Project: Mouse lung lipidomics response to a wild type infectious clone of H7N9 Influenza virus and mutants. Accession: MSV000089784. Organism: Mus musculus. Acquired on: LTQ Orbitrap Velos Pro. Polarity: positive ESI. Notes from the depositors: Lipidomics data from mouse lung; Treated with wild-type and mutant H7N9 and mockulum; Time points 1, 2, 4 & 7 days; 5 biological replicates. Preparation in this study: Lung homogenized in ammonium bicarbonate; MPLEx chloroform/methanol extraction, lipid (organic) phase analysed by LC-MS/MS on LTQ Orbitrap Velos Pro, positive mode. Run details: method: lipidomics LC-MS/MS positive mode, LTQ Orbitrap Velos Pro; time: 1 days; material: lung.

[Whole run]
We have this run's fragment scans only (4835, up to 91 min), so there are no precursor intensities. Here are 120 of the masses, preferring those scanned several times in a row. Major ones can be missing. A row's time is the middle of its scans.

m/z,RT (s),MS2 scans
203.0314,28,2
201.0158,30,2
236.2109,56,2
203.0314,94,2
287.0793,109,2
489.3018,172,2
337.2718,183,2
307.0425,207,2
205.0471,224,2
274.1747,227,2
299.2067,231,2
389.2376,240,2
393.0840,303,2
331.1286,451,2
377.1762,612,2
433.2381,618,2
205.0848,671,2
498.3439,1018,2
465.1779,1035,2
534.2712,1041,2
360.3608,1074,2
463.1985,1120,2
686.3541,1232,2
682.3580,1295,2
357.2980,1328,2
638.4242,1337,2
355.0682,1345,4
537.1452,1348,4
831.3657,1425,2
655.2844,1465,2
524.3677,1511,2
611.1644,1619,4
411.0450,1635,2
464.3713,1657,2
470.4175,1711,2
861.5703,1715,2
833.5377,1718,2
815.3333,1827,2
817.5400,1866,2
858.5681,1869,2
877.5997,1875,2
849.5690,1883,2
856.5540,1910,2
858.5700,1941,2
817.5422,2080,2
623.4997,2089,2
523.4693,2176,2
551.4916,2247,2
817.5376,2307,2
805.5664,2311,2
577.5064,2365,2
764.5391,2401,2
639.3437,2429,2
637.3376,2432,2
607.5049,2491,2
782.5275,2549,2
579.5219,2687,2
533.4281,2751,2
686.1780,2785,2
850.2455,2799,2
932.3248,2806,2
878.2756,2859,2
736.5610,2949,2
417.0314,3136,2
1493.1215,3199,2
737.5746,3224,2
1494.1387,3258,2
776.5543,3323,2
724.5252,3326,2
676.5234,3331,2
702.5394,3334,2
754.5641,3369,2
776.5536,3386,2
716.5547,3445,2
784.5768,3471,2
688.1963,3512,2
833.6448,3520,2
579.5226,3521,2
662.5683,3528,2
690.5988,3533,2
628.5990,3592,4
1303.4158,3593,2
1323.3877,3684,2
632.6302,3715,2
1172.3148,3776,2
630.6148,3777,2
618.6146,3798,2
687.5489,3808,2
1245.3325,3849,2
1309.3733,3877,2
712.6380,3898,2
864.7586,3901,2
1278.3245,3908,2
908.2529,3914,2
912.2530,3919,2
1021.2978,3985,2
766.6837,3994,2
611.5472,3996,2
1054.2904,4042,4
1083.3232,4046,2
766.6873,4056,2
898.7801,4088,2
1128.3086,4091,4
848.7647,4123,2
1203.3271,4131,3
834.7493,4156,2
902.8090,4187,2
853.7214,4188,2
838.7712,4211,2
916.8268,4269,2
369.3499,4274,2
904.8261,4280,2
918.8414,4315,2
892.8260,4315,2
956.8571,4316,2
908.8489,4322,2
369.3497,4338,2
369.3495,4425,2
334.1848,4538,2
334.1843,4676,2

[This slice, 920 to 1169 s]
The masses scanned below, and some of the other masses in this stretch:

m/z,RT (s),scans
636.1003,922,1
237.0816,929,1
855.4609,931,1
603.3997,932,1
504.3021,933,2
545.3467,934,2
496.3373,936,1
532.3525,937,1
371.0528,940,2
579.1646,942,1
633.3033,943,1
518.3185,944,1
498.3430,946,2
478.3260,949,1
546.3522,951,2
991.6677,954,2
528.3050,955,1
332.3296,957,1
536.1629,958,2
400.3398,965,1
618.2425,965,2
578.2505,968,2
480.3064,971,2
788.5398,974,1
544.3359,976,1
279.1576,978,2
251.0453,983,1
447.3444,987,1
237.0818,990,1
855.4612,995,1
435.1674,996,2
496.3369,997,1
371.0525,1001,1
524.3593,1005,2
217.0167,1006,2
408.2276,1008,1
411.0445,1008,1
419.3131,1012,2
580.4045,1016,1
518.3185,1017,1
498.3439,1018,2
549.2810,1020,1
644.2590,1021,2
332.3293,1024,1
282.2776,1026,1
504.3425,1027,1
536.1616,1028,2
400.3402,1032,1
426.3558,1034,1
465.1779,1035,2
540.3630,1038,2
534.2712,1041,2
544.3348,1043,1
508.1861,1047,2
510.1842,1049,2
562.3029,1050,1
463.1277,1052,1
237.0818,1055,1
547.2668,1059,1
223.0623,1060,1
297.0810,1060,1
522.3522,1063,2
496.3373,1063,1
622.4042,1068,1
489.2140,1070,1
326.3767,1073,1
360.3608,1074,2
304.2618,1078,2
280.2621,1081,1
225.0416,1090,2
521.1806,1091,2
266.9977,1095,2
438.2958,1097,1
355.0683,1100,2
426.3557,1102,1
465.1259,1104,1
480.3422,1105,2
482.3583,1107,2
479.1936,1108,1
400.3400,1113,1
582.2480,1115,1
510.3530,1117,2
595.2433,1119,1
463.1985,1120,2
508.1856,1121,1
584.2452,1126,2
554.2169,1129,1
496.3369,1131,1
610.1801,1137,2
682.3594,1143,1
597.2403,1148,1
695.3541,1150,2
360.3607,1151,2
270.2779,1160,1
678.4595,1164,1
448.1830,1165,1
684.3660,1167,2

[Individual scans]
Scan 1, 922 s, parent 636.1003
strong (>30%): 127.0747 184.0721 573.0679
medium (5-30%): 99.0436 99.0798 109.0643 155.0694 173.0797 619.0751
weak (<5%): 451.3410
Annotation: Precursor loses NH3 to 619.0751. Candidate ion formulas, none certain: C23H26NO20+, score 0.79. If C23H26NO20+: peaks explained: 619.0751 C23H23O20+, 573.0679 C22H21O18+, 173.0797 C8H13O4+, 155.0694 C8H11O3+, 127.0747 C7H11O2+, 109.0643 C7H9O+, 99.0798 C6H11O+, 99.0436 C5H7O2+. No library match.

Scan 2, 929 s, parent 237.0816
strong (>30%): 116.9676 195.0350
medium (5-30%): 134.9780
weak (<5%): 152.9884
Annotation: Reads as inorganic or metal-containing ion. (p = 0.93)

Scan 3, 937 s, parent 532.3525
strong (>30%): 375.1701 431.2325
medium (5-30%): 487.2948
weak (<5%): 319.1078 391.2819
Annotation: Precursor loses C2H7N to 487.2948. Candidate ion formulas, none certain: C31H51NO4P+, score 0.14. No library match.

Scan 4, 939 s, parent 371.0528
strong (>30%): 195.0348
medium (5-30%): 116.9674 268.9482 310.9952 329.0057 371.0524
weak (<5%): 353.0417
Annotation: Reads as metal adduct ion. (p = 0.78)

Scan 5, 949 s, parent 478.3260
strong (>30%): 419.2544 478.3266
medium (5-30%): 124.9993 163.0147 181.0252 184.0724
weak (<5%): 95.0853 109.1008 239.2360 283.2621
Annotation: Probably LPC O-16:2, C24H48NO6P, as [M+H]+. (p = 0.72).
Peaks:
m/z 478.3266 precursor
m/z 419.2544 C21H40O6P+ (C3H9N lost)
m/z 283.2621 C18H35O2+
m/z 239.2360 C16H31O+
m/z 184.0724 C5H15NO4P+
m/z 181.0252 C5H10O5P+
m/z 163.0147 C5H8O4P+
m/z 124.9993 C2H6O4P+
m/z 109.1008 C8H13+
m/z 95.0853 C7H11+

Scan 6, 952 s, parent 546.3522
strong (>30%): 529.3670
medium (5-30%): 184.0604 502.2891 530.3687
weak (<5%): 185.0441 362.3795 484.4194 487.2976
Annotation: Composition C28H53NO7P+; not identified further. A better scan would help confirm this. Much of the strong signal is not assigned to this ion.

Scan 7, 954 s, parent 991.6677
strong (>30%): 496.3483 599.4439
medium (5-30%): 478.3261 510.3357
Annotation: Composition C48H101N2O14P2+; not identified further. A better scan would help confirm this. (p = 0.97).
Peaks:
m/z 599.4439 C29H63N2O10+
m/z 510.3357 C35H44NO2+
m/z 478.3261 C24H49NO6P+

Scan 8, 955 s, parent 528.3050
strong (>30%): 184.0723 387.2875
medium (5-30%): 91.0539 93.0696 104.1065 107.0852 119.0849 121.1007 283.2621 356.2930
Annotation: Composition C27H47NO7P+; not identified further. (p = 1.00). Class: Glycerophospholipids.
Peaks:
m/z 387.2875 C25H39O3+
m/z 356.2930 C24H38NO+
m/z 283.2621 C18H35O2+
m/z 184.0723 C5H15NO4P+
m/z 121.1007 C9H13+
m/z 119.0849 C9H11+
m/z 107.0852 C8H11+
m/z 104.1065 C5H14NO+
m/z 93.0696 C7H9+
m/z 91.0539 C7H7+

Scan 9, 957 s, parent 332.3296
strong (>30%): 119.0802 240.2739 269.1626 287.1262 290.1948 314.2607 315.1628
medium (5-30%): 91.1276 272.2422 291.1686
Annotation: Composition C23H42N+; not identified further. A better scan would help confirm this. Much of the strong signal is not assigned to this ion.

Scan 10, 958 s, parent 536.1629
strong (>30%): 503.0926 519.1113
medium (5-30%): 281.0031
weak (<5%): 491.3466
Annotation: Reads as siloxane background ion. A better scan would help confirm this. (p = 0.93)

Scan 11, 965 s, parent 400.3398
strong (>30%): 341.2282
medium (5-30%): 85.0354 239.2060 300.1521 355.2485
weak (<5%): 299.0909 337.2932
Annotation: Best ion formula, uncertain: C23H46NO4+. Much of the strong signal is not assigned to this ion.

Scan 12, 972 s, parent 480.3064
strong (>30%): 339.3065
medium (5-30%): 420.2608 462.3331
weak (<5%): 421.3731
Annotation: Composition C23H47NO7P+; not identified further. A better scan would help confirm this.

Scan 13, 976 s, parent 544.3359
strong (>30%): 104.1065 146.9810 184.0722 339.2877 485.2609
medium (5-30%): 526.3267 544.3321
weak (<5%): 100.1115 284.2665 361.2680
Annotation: Composition C26H52NNaO7P+; not identified further. (p = 1.00). Class: Glycerophospholipids.
Peaks:
m/z 544.3321 precursor
m/z 526.3267 C26H50NNaO6P+ (H2O lost)
m/z 485.2609 C23H43NaO7P+ (C3H9N lost)
m/z 339.2877 C21H39O3+
m/z 146.9810 C2H5NaO4P+
m/z 104.1065 C5H14NO+
m/z 100.1115 C6H14N+

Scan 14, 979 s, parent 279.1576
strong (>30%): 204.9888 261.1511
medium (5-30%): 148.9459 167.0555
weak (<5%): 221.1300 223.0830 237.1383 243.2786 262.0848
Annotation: Composition C16H23O4+; not identified further. A better scan would help confirm this. Much of the strong signal is not assigned to this ion.

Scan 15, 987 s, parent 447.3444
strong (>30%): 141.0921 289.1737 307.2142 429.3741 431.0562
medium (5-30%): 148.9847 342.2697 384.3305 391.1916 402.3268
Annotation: Best ion formula, uncertain: C28H47O4+. Much of the strong signal is not assigned to this ion.

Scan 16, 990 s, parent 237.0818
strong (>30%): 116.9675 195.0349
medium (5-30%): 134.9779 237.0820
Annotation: Reads as inorganic or metal-containing ion. (p = 0.93)

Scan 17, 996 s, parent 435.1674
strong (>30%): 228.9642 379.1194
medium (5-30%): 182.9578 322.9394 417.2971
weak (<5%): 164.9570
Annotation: Likely formula C19H32O7P2 ([M+H]+, ion C19H33O7P2+). (p = 0.88). Class: Benzene and substituted derivatives. A better scan would help confirm this.
Chance of each structure for C19H32O7P2 [M+H]+:
0.16 CC(C)(C)c1ccc(OP2OCC(CO)(COP(O)O)CO2)c(C(C)(C)C)c1 (in silico)
0.84 none of these
Peaks:
m/z 228.9642 C4H7O7P2+

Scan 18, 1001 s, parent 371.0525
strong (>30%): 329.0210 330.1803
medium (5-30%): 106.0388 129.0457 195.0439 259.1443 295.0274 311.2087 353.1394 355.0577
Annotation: Reads as metal adduct ion. A better scan would help confirm this. (p = 0.76)

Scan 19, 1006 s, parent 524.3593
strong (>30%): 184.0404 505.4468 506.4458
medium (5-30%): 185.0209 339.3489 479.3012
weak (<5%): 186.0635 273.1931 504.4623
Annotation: Best ion formula, uncertain: C26H53NO7P+. What was isolated is the M+2 isotope of that ion.

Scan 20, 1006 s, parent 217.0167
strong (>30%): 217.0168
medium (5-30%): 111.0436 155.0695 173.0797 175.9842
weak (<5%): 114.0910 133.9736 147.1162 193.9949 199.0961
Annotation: Small ions: 111.0436 C6H7O2+. No formula scored well. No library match.

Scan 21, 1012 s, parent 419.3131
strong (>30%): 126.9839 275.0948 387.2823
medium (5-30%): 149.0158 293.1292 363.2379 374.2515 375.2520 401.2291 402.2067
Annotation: Best ion formula, uncertain: C26H43O4+. A better scan would help confirm this. Much of the strong signal is not assigned to this ion.

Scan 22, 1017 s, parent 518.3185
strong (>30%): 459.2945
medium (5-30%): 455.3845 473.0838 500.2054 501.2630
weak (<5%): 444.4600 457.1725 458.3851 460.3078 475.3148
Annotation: Composition C24H50NNaO7P+; not identified further. A better scan would help confirm this. Much of the strong signal is not assigned to this ion.

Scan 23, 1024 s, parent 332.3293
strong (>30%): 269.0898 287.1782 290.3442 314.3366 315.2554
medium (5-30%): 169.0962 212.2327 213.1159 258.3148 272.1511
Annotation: Best ion formula, uncertain: C23H42N+. Much of the strong signal is not assigned to this ion.

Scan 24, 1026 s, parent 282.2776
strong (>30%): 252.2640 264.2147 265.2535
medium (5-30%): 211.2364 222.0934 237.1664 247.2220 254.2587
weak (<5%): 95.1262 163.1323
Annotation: Best ion formula, uncertain: C18H36NO+. A better scan would help confirm this. Much of the strong signal is not assigned to this ion.

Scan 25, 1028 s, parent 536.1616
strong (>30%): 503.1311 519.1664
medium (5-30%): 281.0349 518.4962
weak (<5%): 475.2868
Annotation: Reads as siloxane background ion. A better scan would help confirm this. (p = 0.93)

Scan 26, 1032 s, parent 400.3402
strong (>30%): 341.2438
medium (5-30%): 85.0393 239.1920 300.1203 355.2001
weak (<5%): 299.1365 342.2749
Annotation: Best ion formula, uncertain: C23H46NO4+. A better scan would help confirm this. Much of the strong signal is not assigned to this ion.

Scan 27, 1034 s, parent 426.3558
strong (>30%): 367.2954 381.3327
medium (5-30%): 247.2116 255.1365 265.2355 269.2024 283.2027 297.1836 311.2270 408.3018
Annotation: Best ion formula, uncertain: C25H48NO4+. A better scan would help confirm this. Much of the strong signal is not assigned to this ion.

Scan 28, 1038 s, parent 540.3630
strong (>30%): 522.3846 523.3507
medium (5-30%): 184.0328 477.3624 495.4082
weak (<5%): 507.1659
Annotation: Composition C26H55NO8P+; not identified further. A better scan would help confirm this. Much of the strong signal is not assigned to this ion.

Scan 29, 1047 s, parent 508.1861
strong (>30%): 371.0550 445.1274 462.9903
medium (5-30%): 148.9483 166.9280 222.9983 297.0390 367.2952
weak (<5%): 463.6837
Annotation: Reads as siloxane background ion. A better scan would help confirm this. (p = 0.93)

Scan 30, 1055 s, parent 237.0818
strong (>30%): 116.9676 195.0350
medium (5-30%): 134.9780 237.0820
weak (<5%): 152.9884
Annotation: Reads as inorganic or metal-containing ion. (p = 0.93)

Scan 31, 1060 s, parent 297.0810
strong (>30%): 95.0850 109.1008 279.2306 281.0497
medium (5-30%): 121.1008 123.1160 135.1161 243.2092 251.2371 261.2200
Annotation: Reads as siloxane background ion. A better scan would help confirm this. (p = 0.93)

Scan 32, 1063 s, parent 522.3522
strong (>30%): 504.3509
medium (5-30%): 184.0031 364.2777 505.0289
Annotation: Composition C26H53NO7P+; not identified further. A better scan would help confirm this. Much of the strong signal is not assigned to this ion.

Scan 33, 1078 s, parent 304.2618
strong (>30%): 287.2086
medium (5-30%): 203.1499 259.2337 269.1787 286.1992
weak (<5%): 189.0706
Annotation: Composition C20H34NO+; not identified further. A better scan would help confirm this. Much of the strong signal is not assigned to this ion.

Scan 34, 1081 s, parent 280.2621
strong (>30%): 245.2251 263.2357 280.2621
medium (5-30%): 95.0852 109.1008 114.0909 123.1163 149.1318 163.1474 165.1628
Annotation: Composition C18H34NO+; not identified further. (p = 1.00). Class: Fatty Acyls.
Peaks:
m/z 280.2621 precursor
m/z 263.2357 C18H31O+ (NH3 lost)
m/z 245.2251 C18H29+ (H2O + NH3 lost)
m/z 165.1628 C12H21+
m/z 163.1474 C12H19+
m/z 149.1318 C11H17+
m/z 123.1163 C9H15+
m/z 114.0909 C6H12NO+
m/z 109.1008 C8H13+
m/z 95.0852 C7H11+

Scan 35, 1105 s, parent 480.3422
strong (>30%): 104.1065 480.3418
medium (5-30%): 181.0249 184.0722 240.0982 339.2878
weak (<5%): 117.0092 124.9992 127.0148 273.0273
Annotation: Likely formula C24H50NO6P ([M+H]+, ion C24H51NO6P+). (p = 0.94). Class: Glycerophospholipids.
Peaks:
m/z 480.3418 precursor
m/z 339.2878 C21H39O3+
m/z 240.0982 C8H19NO5P+
m/z 184.0722 C5H15NO4P+
m/z 181.0249 C5H10O5P+
m/z 124.9992 C2H6O4P+
m/z 104.1065 C5H14NO+

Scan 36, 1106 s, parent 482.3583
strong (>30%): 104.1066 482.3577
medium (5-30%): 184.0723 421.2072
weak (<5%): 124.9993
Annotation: C24H52NO6P, seen as [M+H]+: LPC O-16:0. Ambiguous: PC O-16:0 fits too. Compound class: ether lysophosphatidylcholine.
Peaks:
m/z 482.3577 precursor
m/z 184.0723 C5H15NO4P+
m/z 124.9993 C2H6O4P+
m/z 104.1066 C5H14NO+

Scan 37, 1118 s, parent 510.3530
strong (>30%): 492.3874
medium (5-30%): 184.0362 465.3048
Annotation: Best ion formula, uncertain: C25H53NO7P+. Much of the strong signal is not assigned to this ion.

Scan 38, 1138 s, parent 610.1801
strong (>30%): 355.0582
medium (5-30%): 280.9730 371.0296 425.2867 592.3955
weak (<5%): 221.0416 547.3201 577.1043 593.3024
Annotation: Reads as siloxane background ion. A better scan would help confirm this. (p = 0.93)

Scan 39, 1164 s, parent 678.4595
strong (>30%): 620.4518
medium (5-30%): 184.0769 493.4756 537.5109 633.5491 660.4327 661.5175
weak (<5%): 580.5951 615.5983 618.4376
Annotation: Candidate ion formulas, none certain: C35H70NO7P2+, score 0.14. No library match.

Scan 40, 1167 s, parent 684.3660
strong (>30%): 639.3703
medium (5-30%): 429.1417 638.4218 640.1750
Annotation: Reads as siloxane background ion. A better scan would help confirm this. (p = 0.93)

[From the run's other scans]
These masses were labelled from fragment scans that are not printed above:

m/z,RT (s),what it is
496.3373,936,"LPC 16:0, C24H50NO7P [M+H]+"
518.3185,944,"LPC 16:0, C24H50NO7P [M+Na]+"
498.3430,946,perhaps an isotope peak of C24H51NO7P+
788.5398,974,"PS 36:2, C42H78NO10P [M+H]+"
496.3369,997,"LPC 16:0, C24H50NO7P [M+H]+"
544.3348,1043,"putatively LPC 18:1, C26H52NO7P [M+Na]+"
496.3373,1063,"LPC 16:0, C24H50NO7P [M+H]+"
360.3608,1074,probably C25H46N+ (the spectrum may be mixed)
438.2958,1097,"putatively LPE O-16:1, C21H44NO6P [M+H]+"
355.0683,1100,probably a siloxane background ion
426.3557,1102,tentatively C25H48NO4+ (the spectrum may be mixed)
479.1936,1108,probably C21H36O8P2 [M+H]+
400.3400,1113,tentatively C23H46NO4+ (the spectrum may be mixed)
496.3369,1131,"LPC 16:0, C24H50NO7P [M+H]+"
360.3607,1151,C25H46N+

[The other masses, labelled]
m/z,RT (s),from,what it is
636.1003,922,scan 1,unassigned
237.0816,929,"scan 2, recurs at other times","probably an inorganic or metal-containing ion (perhaps background, or a peak's tail)"
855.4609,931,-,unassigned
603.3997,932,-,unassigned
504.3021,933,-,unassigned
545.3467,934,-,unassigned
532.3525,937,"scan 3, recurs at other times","unassigned (perhaps background, or a peak's tail)"
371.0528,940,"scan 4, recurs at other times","probably a metal adduct ion (perhaps background, or a peak's tail)"
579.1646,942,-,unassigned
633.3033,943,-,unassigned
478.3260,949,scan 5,"likely LPC O-16:2, C24H48NO6P [M+H]+"
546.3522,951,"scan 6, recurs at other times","probably C28H53NO7P+ (the spectrum may be mixed) (perhaps background, or a peak's tail)"
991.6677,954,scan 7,probably C48H101N2O14P2+
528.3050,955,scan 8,C27H47NO7P+
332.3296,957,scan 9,probably C23H42N+ (the spectrum may be mixed)
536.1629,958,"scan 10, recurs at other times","probably a siloxane background ion (perhaps background, or a peak's tail)"
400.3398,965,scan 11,tentatively C23H46NO4+ (the spectrum may be mixed)
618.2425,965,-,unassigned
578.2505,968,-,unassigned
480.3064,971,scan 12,probably C23H47NO7P+
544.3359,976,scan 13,C26H52NNaO7P+
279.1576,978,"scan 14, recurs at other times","probably C16H23O4+ (the spectrum may be mixed) (perhaps background, or a peak's tail)"
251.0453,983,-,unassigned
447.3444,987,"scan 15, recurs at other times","tentatively C28H47O4+ (the spectrum may be mixed) (perhaps background, or a peak's tail)"
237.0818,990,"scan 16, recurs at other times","probably an inorganic or metal-containing ion (perhaps background, or a peak's tail)"
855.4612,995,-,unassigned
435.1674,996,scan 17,probably C19H32O7P2 [M+H]+
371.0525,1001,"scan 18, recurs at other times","probably a metal adduct ion (perhaps background, or a peak's tail)"
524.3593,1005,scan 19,perhaps an isotope peak of C26H53NO7P+
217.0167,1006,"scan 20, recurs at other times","unassigned (perhaps background, or a peak's tail)"
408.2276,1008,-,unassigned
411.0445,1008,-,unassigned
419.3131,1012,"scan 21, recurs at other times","tentatively C26H43O4+ (the spectrum may be mixed) (perhaps background, or a peak's tail)"
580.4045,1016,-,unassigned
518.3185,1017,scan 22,probably C24H50NNaO7P+ (the spectrum may be mixed)
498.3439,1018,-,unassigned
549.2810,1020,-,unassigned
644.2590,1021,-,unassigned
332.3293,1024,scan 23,tentatively C23H42N+ (the spectrum may be mixed)
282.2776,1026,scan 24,tentatively C18H36NO+ (the spectrum may be mixed)
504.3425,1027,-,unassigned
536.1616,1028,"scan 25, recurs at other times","probably a siloxane background ion (perhaps background, or a peak's tail)"
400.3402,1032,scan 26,tentatively C23H46NO4+ (the spectrum may be mixed)
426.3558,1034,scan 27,tentatively C25H48NO4+ (the spectrum may be mixed)
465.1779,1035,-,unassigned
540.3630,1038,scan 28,probably C26H55NO8P+ (the spectrum may be mixed)
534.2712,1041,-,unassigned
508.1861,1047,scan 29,probably a siloxane background ion
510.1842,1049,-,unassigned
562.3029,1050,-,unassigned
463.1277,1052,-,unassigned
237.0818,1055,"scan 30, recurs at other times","probably an inorganic or metal-containing ion (perhaps background, or a peak's tail)"
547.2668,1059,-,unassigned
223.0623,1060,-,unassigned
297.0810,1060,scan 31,probably a siloxane background ion
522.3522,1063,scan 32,probably C26H53NO7P+ (the spectrum may be mixed)
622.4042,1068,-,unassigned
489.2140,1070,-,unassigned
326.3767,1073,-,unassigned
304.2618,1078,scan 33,probably C20H34NO+ (the spectrum may be mixed)
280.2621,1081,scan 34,C18H34NO+
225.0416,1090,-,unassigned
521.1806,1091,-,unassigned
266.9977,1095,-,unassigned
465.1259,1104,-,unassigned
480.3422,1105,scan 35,probably C24H50NO6P [M+H]+
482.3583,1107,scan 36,"putatively LPC O-16:0 or an isomer, C24H52NO6P [M+H]+"
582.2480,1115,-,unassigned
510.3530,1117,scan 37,tentatively C25H53NO7P+ (the spectrum may be mixed)
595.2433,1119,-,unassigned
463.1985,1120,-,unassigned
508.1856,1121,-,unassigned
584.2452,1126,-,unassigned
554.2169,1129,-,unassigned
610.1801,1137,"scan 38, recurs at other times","probably a siloxane background ion (perhaps background, or a peak's tail)"
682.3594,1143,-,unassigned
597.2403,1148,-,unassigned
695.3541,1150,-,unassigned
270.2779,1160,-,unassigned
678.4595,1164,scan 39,unassigned
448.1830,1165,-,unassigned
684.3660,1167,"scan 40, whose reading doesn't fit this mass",unassigned